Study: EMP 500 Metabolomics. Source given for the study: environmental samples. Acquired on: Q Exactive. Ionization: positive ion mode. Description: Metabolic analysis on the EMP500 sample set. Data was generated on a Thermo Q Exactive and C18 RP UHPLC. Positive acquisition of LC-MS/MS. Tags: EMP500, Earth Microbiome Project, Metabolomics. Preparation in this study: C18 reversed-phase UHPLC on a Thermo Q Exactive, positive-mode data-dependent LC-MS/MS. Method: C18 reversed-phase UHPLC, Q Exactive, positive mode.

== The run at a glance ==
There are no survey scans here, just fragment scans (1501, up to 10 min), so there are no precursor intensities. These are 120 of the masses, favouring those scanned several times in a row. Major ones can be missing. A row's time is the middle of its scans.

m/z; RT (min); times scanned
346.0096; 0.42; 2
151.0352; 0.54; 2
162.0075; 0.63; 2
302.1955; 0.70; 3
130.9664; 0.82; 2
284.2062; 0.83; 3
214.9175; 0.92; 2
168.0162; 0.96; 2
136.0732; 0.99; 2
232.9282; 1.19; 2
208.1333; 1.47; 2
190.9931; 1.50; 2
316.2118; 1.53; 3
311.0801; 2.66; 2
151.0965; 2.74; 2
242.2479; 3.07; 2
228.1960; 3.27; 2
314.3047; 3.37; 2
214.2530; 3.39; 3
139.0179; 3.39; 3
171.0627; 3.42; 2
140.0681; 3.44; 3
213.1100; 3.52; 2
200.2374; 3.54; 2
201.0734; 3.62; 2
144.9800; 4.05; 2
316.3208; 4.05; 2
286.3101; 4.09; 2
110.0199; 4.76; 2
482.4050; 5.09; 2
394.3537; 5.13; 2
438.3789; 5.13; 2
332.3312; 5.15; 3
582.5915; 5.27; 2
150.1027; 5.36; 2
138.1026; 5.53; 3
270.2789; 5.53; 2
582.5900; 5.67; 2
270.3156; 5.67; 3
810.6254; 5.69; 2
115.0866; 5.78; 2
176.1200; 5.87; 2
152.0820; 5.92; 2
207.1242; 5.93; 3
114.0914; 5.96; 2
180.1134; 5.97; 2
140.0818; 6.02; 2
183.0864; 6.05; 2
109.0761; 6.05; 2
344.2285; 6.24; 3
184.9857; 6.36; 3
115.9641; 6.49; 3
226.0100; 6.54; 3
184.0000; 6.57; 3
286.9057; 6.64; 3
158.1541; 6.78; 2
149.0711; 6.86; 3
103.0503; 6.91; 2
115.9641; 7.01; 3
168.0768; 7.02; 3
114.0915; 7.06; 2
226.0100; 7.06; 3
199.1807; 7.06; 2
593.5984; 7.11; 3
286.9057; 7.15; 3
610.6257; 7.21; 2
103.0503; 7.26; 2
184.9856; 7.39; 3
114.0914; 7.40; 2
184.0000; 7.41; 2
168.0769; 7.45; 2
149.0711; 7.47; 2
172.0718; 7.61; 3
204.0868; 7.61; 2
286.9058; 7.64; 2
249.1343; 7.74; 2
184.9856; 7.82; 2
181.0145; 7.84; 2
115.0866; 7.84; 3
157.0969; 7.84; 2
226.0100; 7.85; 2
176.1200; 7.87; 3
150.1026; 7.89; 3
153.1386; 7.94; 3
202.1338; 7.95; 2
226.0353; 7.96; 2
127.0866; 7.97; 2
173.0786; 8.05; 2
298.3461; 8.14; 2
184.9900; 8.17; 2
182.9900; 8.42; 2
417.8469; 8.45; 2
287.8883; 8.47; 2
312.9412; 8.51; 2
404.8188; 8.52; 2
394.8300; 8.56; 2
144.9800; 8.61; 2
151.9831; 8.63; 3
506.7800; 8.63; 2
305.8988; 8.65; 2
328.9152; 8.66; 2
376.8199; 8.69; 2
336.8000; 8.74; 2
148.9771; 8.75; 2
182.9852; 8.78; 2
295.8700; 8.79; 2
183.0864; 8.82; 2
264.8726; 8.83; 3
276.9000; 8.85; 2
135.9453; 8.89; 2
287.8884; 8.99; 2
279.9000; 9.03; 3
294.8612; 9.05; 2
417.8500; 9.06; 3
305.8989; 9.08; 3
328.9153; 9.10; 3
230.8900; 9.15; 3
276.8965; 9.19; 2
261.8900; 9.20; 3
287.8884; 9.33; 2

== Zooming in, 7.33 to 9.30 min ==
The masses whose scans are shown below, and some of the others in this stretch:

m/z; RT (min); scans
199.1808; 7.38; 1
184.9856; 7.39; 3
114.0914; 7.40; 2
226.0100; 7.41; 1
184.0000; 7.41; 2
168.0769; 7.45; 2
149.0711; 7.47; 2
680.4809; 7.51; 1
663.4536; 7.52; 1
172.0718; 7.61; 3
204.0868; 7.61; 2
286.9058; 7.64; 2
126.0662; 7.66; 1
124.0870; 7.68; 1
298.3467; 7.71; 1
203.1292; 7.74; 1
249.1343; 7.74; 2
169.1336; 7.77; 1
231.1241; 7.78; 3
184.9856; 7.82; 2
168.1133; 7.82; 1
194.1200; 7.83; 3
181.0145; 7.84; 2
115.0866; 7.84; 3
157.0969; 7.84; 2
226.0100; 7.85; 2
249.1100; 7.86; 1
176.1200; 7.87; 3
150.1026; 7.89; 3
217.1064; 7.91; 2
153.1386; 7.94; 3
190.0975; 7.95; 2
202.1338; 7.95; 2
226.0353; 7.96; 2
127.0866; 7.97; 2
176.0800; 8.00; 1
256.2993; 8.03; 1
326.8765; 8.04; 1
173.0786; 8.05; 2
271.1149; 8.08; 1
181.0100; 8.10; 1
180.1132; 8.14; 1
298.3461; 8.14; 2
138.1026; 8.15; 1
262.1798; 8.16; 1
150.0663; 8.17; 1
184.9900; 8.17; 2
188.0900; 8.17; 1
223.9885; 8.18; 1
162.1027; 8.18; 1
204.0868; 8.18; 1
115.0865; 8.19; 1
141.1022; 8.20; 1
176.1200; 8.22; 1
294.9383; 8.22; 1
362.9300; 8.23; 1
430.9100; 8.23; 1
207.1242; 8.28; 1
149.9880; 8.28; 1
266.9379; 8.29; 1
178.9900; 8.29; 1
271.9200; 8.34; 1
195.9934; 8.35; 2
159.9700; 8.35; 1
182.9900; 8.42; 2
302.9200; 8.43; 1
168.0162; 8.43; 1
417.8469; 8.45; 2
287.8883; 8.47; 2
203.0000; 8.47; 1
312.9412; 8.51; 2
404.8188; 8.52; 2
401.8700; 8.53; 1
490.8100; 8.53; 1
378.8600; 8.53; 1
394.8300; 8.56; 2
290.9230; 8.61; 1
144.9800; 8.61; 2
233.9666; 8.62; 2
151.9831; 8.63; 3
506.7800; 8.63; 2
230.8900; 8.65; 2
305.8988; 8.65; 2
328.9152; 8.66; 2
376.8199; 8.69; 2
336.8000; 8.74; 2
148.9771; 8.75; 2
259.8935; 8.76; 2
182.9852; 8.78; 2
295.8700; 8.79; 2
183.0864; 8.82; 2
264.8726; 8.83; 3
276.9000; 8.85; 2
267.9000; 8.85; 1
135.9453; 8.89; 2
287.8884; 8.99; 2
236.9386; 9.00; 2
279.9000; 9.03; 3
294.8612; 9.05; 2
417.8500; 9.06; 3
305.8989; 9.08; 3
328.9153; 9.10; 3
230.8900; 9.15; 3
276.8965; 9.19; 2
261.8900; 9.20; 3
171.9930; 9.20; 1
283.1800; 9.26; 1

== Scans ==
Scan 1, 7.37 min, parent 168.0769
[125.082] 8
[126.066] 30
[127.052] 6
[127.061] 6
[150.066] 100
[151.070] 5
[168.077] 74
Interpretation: C7H10N3O2+; most likely C7H9N3O2 as [M+H]+. No structure assigned.
Annotated peaks: 168.077 C7H10N3O2+ (precursor); 150.066 C7H8N3O+ (H2O lost); 126.066 C5H8N3O+ (C2H2O lost)
Ranked candidates for C7H9N3O2 [M+H]+: 0.06 N-(6-methoxypyrimidin-4-yl)acetamide, COc1cc(NC(C)=O)ncn1; 0.04 CC(=O)c1c(N)nc(C)[nH]c1=O (in silico); 0.03 N-(2-methyl-6-oxo-1H-pyrimidin-4-yl)acetamide, CC(=O)Nc1cc(=O)[nH]c(C)n1 (in silico); 0.87 not listed

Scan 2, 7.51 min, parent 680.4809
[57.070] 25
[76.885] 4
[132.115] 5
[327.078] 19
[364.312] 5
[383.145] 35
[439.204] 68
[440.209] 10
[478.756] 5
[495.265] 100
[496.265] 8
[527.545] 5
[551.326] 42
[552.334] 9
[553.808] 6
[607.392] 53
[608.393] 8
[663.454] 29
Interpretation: [M+NH4]+ of C42H63O4P, probably Tris(2,4-di-tert-butylphenyl)phosphate, CC(C)(C)c1ccc(OP(=O)(Oc2ccc(C(C)(C)C)cc2C(C)(C)C)Oc2ccc(C(C)(C)C)cc2C(C)(C)C)c(C(C)(C)C)c1.
Annotated peaks: 663.454 C42H64O4P+ (NH3 lost); 607.392 C38H56O4P+ (C4H11N lost); 495.265 C30H40O4P+; 439.204 C26H32O4P+; 327.078 C18H16O4P+; 57.070 C4H9+
Ranked candidates for C42H63O4P [M+NH4]+: 0.85 Tris(2,4-di-tert-butylphenyl)phosphate, CC(C)(C)c1ccc(OP(=O)(Oc2ccc(C(C)(C)C)cc2C(C)(C)C)Oc2ccc(C(C)(C)C)cc2C(C)(C)C)c(C(C)(C)C)c1; 0.15 not listed

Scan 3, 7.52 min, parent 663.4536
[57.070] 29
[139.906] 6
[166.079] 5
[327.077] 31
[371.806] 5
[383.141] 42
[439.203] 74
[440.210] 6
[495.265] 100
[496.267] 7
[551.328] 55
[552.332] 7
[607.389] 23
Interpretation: Elutes with scan 2, and the two masses fit one molecule, C42H63O4P, as [M+NH4]+ there and [M+H]+ here. So this ion is probably C42H64O4P+.
Annotated peaks: 607.389 C38H56O4P+ (C4H8 lost); 551.328 C34H48O4P+; 495.265 C30H40O4P+; 439.203 C26H32O4P+; 383.141 C22H24O4P+; 57.070 C4H9+

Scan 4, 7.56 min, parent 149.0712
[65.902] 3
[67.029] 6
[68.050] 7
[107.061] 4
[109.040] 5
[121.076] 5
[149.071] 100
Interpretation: Ion formula C8H9N2O+; adduct and structure open.
Annotated peaks: 149.071 C8H9N2O+ (precursor); 121.076 C7H9N2+ (CO lost); 109.040 C5H5N2O+ (C3H4 lost); 107.061 C6H7N2+ (C2H2O lost); 68.050 C4H6N+ (C4H3NO lost); 67.029 C3H3N2+ (C5H6O lost)

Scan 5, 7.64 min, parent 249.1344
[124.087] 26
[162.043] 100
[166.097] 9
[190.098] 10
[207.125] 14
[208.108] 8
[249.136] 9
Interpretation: Ion formula C12H17N4O2+; adduct and structure open. Another ion of the same compound would help confirm this.
Annotated peaks: 249.136 C12H17N4O2+ (precursor); 208.108 C10H14N3O2+ (C2H3N lost); 207.125 C10H15N4O+ (C2H2O lost); 190.098 C10H12N3O+ (C2H5NO lost); 166.097 C8H12N3O+ (C4H5NO lost); 162.043 C8H6N2O2+•; 124.087 C6H10N3+

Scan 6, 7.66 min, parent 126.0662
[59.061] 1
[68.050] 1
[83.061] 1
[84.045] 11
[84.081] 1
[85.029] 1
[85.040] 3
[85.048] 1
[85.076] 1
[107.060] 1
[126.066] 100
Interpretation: Tentatively 2-amino-4-hydroxy-6-methylpyrimidine, Cc1cc(O)nc(N)n1 (C5H7N3O, [M+H]+).
Annotated peaks: 126.066 C5H8N3O+ (precursor); 85.040 C3H5N2O+ (C2H3N lost); 84.045 C4H6NO+ (CH2N2 lost); 83.061 C4H7N2+ (HNCO lost); 68.050 C4H6N+ (CH2N2O lost); 59.061 C2H7N2+ (C3HNO lost)
Ranked candidates for C5H7N3O [M+H]+: 0.69 2-amino-4-hydroxy-6-methylpyrimidine, Cc1cc(O)nc(N)n1; 0.31 not listed

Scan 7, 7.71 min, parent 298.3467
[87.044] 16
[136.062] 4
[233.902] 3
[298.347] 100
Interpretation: Ion formula C20H44N+; adduct and structure open.

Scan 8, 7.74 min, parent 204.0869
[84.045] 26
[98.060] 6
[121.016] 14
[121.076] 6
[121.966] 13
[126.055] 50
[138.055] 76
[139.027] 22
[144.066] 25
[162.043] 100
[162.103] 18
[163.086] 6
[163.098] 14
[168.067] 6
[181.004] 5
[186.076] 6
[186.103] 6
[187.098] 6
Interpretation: Ion formula C8H14NO5+; adduct and structure open.
Annotated peaks: 186.076 C8H12NO4+ (H2O lost); 144.066 C6H10NO3+ (C2H4O2 lost); 139.027 C6H5NO3+•; 138.055 C7H8NO2+; 126.055 C6H8NO2+ (C2H6O3 lost); 98.060 C5H8NO+; 84.045 C4H6NO+

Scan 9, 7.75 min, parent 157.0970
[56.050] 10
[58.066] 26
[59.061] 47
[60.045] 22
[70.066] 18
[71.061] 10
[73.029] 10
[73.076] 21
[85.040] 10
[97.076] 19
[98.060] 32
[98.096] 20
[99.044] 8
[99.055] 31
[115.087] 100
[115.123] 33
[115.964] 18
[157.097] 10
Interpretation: Ion formula C7H13N2O2+; adduct and structure open.
Annotated peaks: 157.097 C7H13N2O2+ (precursor); 115.087 C5H11N2O+ (C2H2O lost); 99.055 C4H7N2O+ (C3H6O lost); 99.044 C5H7O2+ (C2H6N2 lost); 98.096 C6H12N+ (CHNO2 lost); 98.060 C5H8NO+ (C2H5NO lost); 97.076 C5H9N2+ (C2H4O2 lost); 85.040 C3H5N2O+ (C4H8O lost); 73.076 C3H9N2+ (C4H4O2 lost); 73.029 C3H5O2+ (C4H8N2 lost); 71.061 C3H7N2+ (C4H6O2 lost); 70.066 C4H8N+ (C3H5NO2 lost); 60.045 C2H6NO+ (C5H7NO lost); 59.061 C2H7N2+ (C5H6O2 lost); 58.066 C3H8N+ (C4H5NO2 lost); 56.050 C3H6N+

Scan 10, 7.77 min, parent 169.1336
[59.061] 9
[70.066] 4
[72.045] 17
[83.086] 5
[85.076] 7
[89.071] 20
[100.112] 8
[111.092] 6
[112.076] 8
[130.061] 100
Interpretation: Tentative composition C9H17N2O+. Much of the strong signal is not assigned to this ion.

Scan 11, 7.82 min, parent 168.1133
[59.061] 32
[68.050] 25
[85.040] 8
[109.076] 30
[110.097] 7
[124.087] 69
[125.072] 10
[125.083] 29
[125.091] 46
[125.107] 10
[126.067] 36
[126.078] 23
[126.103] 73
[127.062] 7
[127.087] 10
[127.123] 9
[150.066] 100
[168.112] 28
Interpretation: Tentative composition C8H14N3O+.
Annotated peaks: 168.112 C8H14N3O+ (precursor); 127.087 C6H11N2O+ (C2H3N lost); 126.103 C6H12N3+ (C2H2O lost); 126.067 C5H8N3O+ (C3H6 lost); 125.107 C7H13N2+ (HNCO lost); 125.072 C6H9N2O+ (C2H5N lost); 124.087 C6H10N3+ (C2H4O lost); 110.097 C7H12N+ (CH2N2O lost); 109.076 C6H9N2+ (C2H5NO lost); 85.040 C3H5N2O+ (C5H9N lost); 68.050 C4H6N+; 59.061 C2H7N2+

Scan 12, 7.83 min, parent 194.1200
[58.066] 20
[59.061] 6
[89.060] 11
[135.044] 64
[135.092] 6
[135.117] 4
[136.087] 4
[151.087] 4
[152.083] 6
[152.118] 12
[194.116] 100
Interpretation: C11H16NO2+; most likely C11H15NO2 as [M+H]+. No structure assigned.
Annotated peaks: 194.116 C11H16NO2+ (precursor); 152.083 C9H12O2+•; 135.117 C10H15+ (CHNO2 lost); 135.044 C8H7O2+ (C3H9N lost); 58.066 C3H8N+

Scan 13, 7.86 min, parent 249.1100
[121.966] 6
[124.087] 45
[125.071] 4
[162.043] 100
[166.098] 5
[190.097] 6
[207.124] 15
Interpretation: Ranked ion formulas (unconfirmed): C10H13N6O2+, score 0.24. By mass alone: 124.087 C6H10N3+.

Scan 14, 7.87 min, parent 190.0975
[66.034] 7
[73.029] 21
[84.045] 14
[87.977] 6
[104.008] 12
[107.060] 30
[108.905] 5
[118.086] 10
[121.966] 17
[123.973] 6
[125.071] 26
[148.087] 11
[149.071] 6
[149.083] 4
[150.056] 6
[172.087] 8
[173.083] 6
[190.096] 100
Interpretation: Losses from the precursor: H2O to 172.087, C2H2O to 148.087. By mass alone: 172.087 C10H10N3+, 148.087 C8H10N3+, 107.060 C6H7N2+, 84.045 C4H6NO+, 66.034 C4H4N+. Often a marker: 84.045 (glutamate or glutamine fragment); isomers are possible.

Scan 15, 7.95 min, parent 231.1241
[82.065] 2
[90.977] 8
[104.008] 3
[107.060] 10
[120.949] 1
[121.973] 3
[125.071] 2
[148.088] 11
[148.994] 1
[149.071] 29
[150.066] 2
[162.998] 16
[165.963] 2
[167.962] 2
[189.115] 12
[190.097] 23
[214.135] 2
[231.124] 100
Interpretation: Ion formula C12H15N4O+; adduct and structure open. A better scan would help confirm this.
Annotated peaks: 231.124 C12H15N4O+ (precursor); 190.097 C10H12N3O+ (C2H3N lost); 150.066 C7H8N3O+ (C5H7N lost); 149.071 C8H9N2O+ (C4H6N2 lost); 148.088 C8H10N3+ (C4H5NO lost); 125.071 C6H9N2O+; 107.060 C6H7N2+; 82.065 C5H8N+

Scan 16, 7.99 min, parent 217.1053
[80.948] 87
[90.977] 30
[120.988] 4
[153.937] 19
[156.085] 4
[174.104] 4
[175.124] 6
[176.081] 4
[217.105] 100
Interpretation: Reads as inorganic or metal-containing ion.

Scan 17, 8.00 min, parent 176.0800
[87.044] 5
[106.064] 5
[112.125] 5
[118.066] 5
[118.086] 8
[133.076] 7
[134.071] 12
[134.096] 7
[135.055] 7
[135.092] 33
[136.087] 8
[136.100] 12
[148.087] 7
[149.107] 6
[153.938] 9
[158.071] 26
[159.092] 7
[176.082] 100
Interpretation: Tentative composition C7H11N3NaO+. Another ion of the same compound would help confirm this.

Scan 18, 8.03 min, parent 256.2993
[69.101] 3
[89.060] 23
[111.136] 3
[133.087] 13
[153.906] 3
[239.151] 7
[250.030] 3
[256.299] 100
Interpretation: Not annotated.

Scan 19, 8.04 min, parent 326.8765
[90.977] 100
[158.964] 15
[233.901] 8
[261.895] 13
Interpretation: Reads as inorganic or metal-containing ion.

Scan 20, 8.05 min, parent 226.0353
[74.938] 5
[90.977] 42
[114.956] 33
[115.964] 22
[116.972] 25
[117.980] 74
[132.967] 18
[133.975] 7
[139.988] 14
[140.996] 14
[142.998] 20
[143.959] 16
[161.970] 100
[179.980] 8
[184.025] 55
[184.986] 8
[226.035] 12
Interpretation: Reads as inorganic or metal-containing ion.

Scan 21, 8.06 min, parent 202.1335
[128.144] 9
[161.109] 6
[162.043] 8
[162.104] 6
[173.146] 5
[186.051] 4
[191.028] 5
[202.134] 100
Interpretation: Tentative composition C12H16N3+. A better scan would help confirm this.

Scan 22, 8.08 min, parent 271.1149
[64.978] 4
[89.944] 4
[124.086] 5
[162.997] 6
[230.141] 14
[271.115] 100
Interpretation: Reads as inorganic or metal-containing ion. A better scan would help confirm this.

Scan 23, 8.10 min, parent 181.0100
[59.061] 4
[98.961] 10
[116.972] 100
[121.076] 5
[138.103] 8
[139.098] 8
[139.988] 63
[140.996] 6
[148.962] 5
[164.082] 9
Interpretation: Reads as inorganic or metal-containing ion. A better scan would help confirm this.

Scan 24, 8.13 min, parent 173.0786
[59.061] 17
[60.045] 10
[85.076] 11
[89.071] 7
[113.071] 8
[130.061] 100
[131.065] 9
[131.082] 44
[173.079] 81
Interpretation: By mass alone: 131.082 C5H11N2O2+, 113.071 C5H9N2O+.

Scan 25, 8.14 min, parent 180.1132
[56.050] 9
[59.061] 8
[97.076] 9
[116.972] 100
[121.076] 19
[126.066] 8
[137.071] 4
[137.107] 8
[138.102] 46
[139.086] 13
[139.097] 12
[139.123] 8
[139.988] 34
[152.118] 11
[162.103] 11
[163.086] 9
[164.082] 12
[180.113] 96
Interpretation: C9H14N3O+; most likely C9H13N3O as [M+H]+. No structure assigned.

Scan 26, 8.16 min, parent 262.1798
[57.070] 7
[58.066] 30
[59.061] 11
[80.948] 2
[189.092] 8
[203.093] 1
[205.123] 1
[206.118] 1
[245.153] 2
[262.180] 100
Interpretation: C16H24NO2+; most likely C16H23NO2 as [M+H]+. No structure assigned. A better scan would help confirm this.
Annotated peaks: 262.180 C16H24NO2+ (precursor); 245.153 C16H21O2+ (NH3 lost); 206.118 C12H16NO2+ (C4H8 lost); 205.123 C13H17O2+ (C3H7N lost); 189.092 C12H13O2+ (C4H11N lost); 58.066 C3H8N+; 57.070 C4H9+

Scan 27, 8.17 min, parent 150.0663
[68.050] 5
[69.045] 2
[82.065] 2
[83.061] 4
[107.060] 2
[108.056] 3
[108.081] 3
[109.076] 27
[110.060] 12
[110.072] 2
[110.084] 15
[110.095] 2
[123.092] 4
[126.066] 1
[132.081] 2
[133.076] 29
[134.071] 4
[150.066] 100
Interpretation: Tentative composition C7H8N3O+.

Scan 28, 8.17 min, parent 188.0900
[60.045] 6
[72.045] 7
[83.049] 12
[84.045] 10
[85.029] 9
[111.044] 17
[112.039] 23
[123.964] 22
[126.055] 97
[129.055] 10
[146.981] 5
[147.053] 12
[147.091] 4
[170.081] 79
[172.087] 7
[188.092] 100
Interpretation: C8H14NO4+; most likely C8H13NO4 as [M+H]+. No structure assigned.
Annotated peaks: 188.092 C8H14NO4+ (precursor); 170.081 C8H12NO3+ (H2O lost); 129.055 C6H9O3+ (C2H5NO lost); 126.055 C6H8NO2+ (C2H6O2 lost); 112.039 C5H6NO2+ (C3H8O2 lost); 111.044 C6H7O2+ (C2H7NO2 lost); 85.029 C4H5O2+; 84.045 C4H6NO+; 83.049 C5H7O+; 72.045 C3H6NO+; 60.045 C2H6NO+

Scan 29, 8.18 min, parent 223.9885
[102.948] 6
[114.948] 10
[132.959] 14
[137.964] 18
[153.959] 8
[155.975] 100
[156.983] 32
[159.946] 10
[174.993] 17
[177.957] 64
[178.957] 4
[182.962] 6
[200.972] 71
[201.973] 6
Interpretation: Reads as inorganic or metal-containing ion.

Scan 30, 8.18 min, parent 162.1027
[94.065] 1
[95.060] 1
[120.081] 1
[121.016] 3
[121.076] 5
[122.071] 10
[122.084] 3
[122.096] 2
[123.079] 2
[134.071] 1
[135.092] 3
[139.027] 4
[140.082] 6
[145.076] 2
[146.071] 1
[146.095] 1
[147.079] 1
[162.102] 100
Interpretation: Ion formula C9H12N3+; adduct and structure open. A better scan would help confirm this.
Annotated peaks: 162.102 C9H12N3+ (precursor); 147.079 C8H9N3+•; 146.071 C8H8N3+ (CH4 lost); 145.076 C9H9N2+ (NH3 lost); 135.092 C8H11N2+ (HCN lost); 134.071 C7H8N3+ (C2H4 lost); 123.079 C6H9N3+•; 122.096 C8H12N+ (CN2 lost); 122.084 C7H10N2+•; 122.071 C6H8N3+ (C3H4 lost); 121.076 C7H9N2+ (C2H3N lost); 120.081 C8H10N+ (CH2N2 lost); 95.060 C5H7N2+ (C4H5N lost); 94.065 C6H8N+ (C3H4N2 lost)

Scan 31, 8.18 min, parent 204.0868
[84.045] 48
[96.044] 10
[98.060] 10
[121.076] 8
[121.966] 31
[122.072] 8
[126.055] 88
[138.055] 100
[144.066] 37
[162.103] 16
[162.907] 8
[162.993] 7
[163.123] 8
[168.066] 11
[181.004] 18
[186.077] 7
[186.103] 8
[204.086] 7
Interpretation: [M+H-H2O]+ of C8H15NO6; probably N-acetylglucosamine, CC(=O)NC1C(O)OC(CO)C(O)C1O or a near isomer.
Annotated peaks: 204.086 C8H14NO5+ (precursor); 186.077 C8H12NO4+ (H2O lost); 168.066 C8H10NO3+ (2 H2O lost); 144.066 C6H10NO3+ (C2H4O2 lost); 138.055 C7H8NO2+; 126.055 C6H8NO2+ (C2H6O3 lost); 98.060 C5H8NO+; 96.044 C5H6NO+; 84.045 C4H6NO+
Ranked candidates for C8H15NO6 [M+H-H2O]+: 0.22 N-acetylglucosamine, CC(=O)NC1C(O)OC(CO)C(O)C1O; 0.05 N-Acetyl-D-Mannosamine, CC(=O)NC(C=O)C(O)C(O)C(O)CO; 0.73 not listed

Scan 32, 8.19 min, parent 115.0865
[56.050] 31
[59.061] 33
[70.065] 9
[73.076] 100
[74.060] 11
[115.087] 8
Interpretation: C5H11N2O+; most likely C5H10N2O as [M+H]+. No structure assigned.
Annotated peaks: 115.087 C5H11N2O+ (precursor); 74.060 C3H8NO+ (C2H3N lost); 73.076 C3H9N2+ (C2H2O lost); 70.065 C4H8N+ (CH3NO lost); 59.061 C2H7N2+ (C3H4O lost); 56.050 C3H6N+ (C2H5NO lost)
Ranked candidates for C5H10N2O [M+H]+: 0.10 N-(1-aminopropylidene)acetamide, CCC(N)=NC(C)=O; 0.05 N-ethanimidoyl-N-methylacetamide, CC(=N)N(C)C(C)=O; 0.85 not listed

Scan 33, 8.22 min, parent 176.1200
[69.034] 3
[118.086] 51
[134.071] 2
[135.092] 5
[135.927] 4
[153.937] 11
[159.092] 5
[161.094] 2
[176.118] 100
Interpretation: Reads as inorganic or metal-containing ion. A better scan would help confirm this.

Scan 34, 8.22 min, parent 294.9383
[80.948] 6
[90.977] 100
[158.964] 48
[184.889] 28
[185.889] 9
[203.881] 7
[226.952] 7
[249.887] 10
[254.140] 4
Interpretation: Reads as salt cluster ion.

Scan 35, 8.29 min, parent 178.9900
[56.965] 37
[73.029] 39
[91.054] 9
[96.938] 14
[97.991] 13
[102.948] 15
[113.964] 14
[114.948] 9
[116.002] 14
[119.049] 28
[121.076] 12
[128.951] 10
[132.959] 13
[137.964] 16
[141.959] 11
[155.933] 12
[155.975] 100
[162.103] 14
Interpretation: Reads as inorganic or metal-containing ion.

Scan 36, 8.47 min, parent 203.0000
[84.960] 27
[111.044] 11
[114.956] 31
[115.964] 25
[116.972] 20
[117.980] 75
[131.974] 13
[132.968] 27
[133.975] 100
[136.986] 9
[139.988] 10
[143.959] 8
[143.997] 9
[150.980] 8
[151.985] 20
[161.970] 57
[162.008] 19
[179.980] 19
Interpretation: Reads as inorganic or metal-containing ion.

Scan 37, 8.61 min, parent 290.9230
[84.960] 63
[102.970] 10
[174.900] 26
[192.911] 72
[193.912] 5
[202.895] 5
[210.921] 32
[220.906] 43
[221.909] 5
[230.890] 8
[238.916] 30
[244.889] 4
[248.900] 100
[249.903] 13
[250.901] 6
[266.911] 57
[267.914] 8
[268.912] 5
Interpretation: Reads as inorganic or metal-containing ion.

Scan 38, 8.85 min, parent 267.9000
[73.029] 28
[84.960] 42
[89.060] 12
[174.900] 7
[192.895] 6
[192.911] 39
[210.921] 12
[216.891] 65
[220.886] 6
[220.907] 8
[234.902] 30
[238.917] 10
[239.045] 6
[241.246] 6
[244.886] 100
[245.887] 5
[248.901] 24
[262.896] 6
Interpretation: Reads as inorganic or metal-containing ion.

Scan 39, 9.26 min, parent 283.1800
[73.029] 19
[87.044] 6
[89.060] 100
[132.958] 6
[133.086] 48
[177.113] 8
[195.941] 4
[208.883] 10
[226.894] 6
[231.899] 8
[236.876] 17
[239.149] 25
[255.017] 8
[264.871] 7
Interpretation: By mass alone: 133.086 C6H13O3+, 89.060 C4H9O2+, 73.029 C3H5O2+. Often a marker: 133.086 (polyethylene glycol unit), 89.060 (polyethylene glycol unit); isomers are possible.

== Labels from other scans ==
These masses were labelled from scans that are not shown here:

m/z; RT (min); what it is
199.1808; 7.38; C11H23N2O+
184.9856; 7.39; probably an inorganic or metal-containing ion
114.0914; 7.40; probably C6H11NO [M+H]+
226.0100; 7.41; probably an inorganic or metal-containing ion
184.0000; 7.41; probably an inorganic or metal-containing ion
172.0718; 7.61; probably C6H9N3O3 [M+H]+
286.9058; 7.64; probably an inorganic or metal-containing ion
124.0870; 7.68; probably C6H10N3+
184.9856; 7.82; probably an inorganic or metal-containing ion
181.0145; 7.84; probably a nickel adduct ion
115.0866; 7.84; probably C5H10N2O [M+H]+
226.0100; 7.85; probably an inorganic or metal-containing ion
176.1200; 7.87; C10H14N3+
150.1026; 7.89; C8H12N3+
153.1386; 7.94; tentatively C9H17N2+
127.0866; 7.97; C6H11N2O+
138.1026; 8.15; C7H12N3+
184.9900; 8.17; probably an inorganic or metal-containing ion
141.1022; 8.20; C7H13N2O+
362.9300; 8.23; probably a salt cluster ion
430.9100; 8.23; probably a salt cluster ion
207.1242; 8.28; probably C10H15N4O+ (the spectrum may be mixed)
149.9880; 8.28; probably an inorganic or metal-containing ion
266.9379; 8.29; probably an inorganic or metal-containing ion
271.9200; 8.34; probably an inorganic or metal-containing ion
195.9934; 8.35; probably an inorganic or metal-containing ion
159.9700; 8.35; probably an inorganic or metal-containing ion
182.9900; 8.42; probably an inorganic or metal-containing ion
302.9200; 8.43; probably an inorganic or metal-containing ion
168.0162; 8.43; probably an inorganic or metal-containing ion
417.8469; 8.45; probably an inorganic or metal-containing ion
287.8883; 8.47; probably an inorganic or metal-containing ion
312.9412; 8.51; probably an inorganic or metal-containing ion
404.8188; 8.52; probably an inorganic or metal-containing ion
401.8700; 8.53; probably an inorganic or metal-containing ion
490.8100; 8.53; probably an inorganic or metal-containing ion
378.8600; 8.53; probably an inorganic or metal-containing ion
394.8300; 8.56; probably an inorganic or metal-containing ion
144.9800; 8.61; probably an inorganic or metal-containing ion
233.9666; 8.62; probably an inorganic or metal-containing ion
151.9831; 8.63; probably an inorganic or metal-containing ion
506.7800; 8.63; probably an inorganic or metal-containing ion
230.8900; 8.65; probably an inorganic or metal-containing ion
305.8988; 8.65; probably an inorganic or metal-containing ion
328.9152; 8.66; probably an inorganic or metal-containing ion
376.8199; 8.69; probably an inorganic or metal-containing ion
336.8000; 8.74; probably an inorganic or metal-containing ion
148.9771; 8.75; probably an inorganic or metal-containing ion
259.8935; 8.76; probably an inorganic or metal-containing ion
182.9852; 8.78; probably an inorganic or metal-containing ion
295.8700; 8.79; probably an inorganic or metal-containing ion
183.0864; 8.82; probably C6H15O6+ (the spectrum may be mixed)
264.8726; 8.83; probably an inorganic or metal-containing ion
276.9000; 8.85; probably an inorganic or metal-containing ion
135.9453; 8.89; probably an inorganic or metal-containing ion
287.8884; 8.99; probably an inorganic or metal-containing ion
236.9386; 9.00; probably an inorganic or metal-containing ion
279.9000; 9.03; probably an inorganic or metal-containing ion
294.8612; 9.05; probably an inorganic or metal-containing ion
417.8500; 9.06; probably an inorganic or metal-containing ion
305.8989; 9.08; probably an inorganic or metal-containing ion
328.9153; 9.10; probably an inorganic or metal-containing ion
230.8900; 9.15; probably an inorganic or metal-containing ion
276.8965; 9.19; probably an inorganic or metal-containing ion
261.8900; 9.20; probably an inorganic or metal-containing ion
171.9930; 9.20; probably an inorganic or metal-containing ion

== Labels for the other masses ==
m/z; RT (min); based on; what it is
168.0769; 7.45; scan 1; probably C7H9N3O2 [M+H]+
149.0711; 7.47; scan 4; C8H9N2O+
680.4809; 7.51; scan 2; likely Tris(2,4-di-tert-butylphenyl)phosphate, C42H63O4P [M+NH4]+, usually a lab contaminant
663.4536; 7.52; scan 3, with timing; probably [M+H]+ of the molecule that gives 680.4809 (likely Tris(2,4-di-tert-butylphenyl)phosphate), usually a lab contaminant
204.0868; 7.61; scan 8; C8H14NO5+
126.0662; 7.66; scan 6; tentatively 2-amino-4-hydroxy-6-methylpyrimidine, C5H7N3O [M+H]+
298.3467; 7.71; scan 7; probably C20H44N+
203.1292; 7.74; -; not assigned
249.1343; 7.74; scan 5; probably C12H17N4O2+
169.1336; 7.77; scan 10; tentatively C9H17N2O+ (the spectrum may be mixed)
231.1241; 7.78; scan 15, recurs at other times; probably C12H15N4O+ (perhaps background, or a peak's tail)
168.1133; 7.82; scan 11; tentatively C8H14N3O+
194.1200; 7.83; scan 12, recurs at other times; probably C11H15NO2 [M+H]+ (perhaps background, or a peak's tail)
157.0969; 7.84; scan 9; C7H13N2O2+
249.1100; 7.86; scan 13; not assigned
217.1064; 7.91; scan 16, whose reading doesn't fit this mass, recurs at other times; not assigned (perhaps background, or a peak's tail)
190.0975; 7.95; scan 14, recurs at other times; not assigned (perhaps background, or a peak's tail)
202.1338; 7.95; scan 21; tentatively C12H16N3+
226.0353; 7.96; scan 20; probably an inorganic or metal-containing ion
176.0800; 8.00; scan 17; tentatively C7H11N3NaO+
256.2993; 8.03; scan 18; not assigned
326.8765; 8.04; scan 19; probably an inorganic or metal-containing ion
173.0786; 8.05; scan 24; not assigned
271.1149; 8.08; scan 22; probably an inorganic or metal-containing ion
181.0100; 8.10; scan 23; probably an inorganic or metal-containing ion
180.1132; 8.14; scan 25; probably C9H13N3O [M+H]+
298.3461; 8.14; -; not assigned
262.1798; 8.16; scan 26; probably C16H23NO2 [M+H]+
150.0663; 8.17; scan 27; tentatively C7H8N3O+
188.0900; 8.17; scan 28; probably C8H13NO4 [M+H]+
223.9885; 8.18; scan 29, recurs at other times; probably an inorganic or metal-containing ion (perhaps background, or a peak's tail)
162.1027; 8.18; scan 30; probably C9H12N3+
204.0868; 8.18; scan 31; likely N-acetylglucosamine or an isomer, C8H15NO6 [M+H-H2O]+
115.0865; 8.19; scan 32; probably C5H10N2O [M+H]+
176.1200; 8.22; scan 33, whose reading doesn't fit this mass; not assigned
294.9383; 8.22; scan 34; probably a salt cluster ion
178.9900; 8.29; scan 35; probably an inorganic or metal-containing ion
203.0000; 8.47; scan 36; probably an inorganic or metal-containing ion
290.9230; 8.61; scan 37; probably an inorganic or metal-containing ion
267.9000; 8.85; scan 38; probably an inorganic or metal-containing ion
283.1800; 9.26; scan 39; not assigned

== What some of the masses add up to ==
- At 7.51 min, 2 masses probably come from one molecule, likely Tris(2,4-di-tert-butylphenyl)phosphate (C42H63O4P), usually a lab contaminant: 680.4809 [M+NH4]+ and 663.4536 [M+H]+.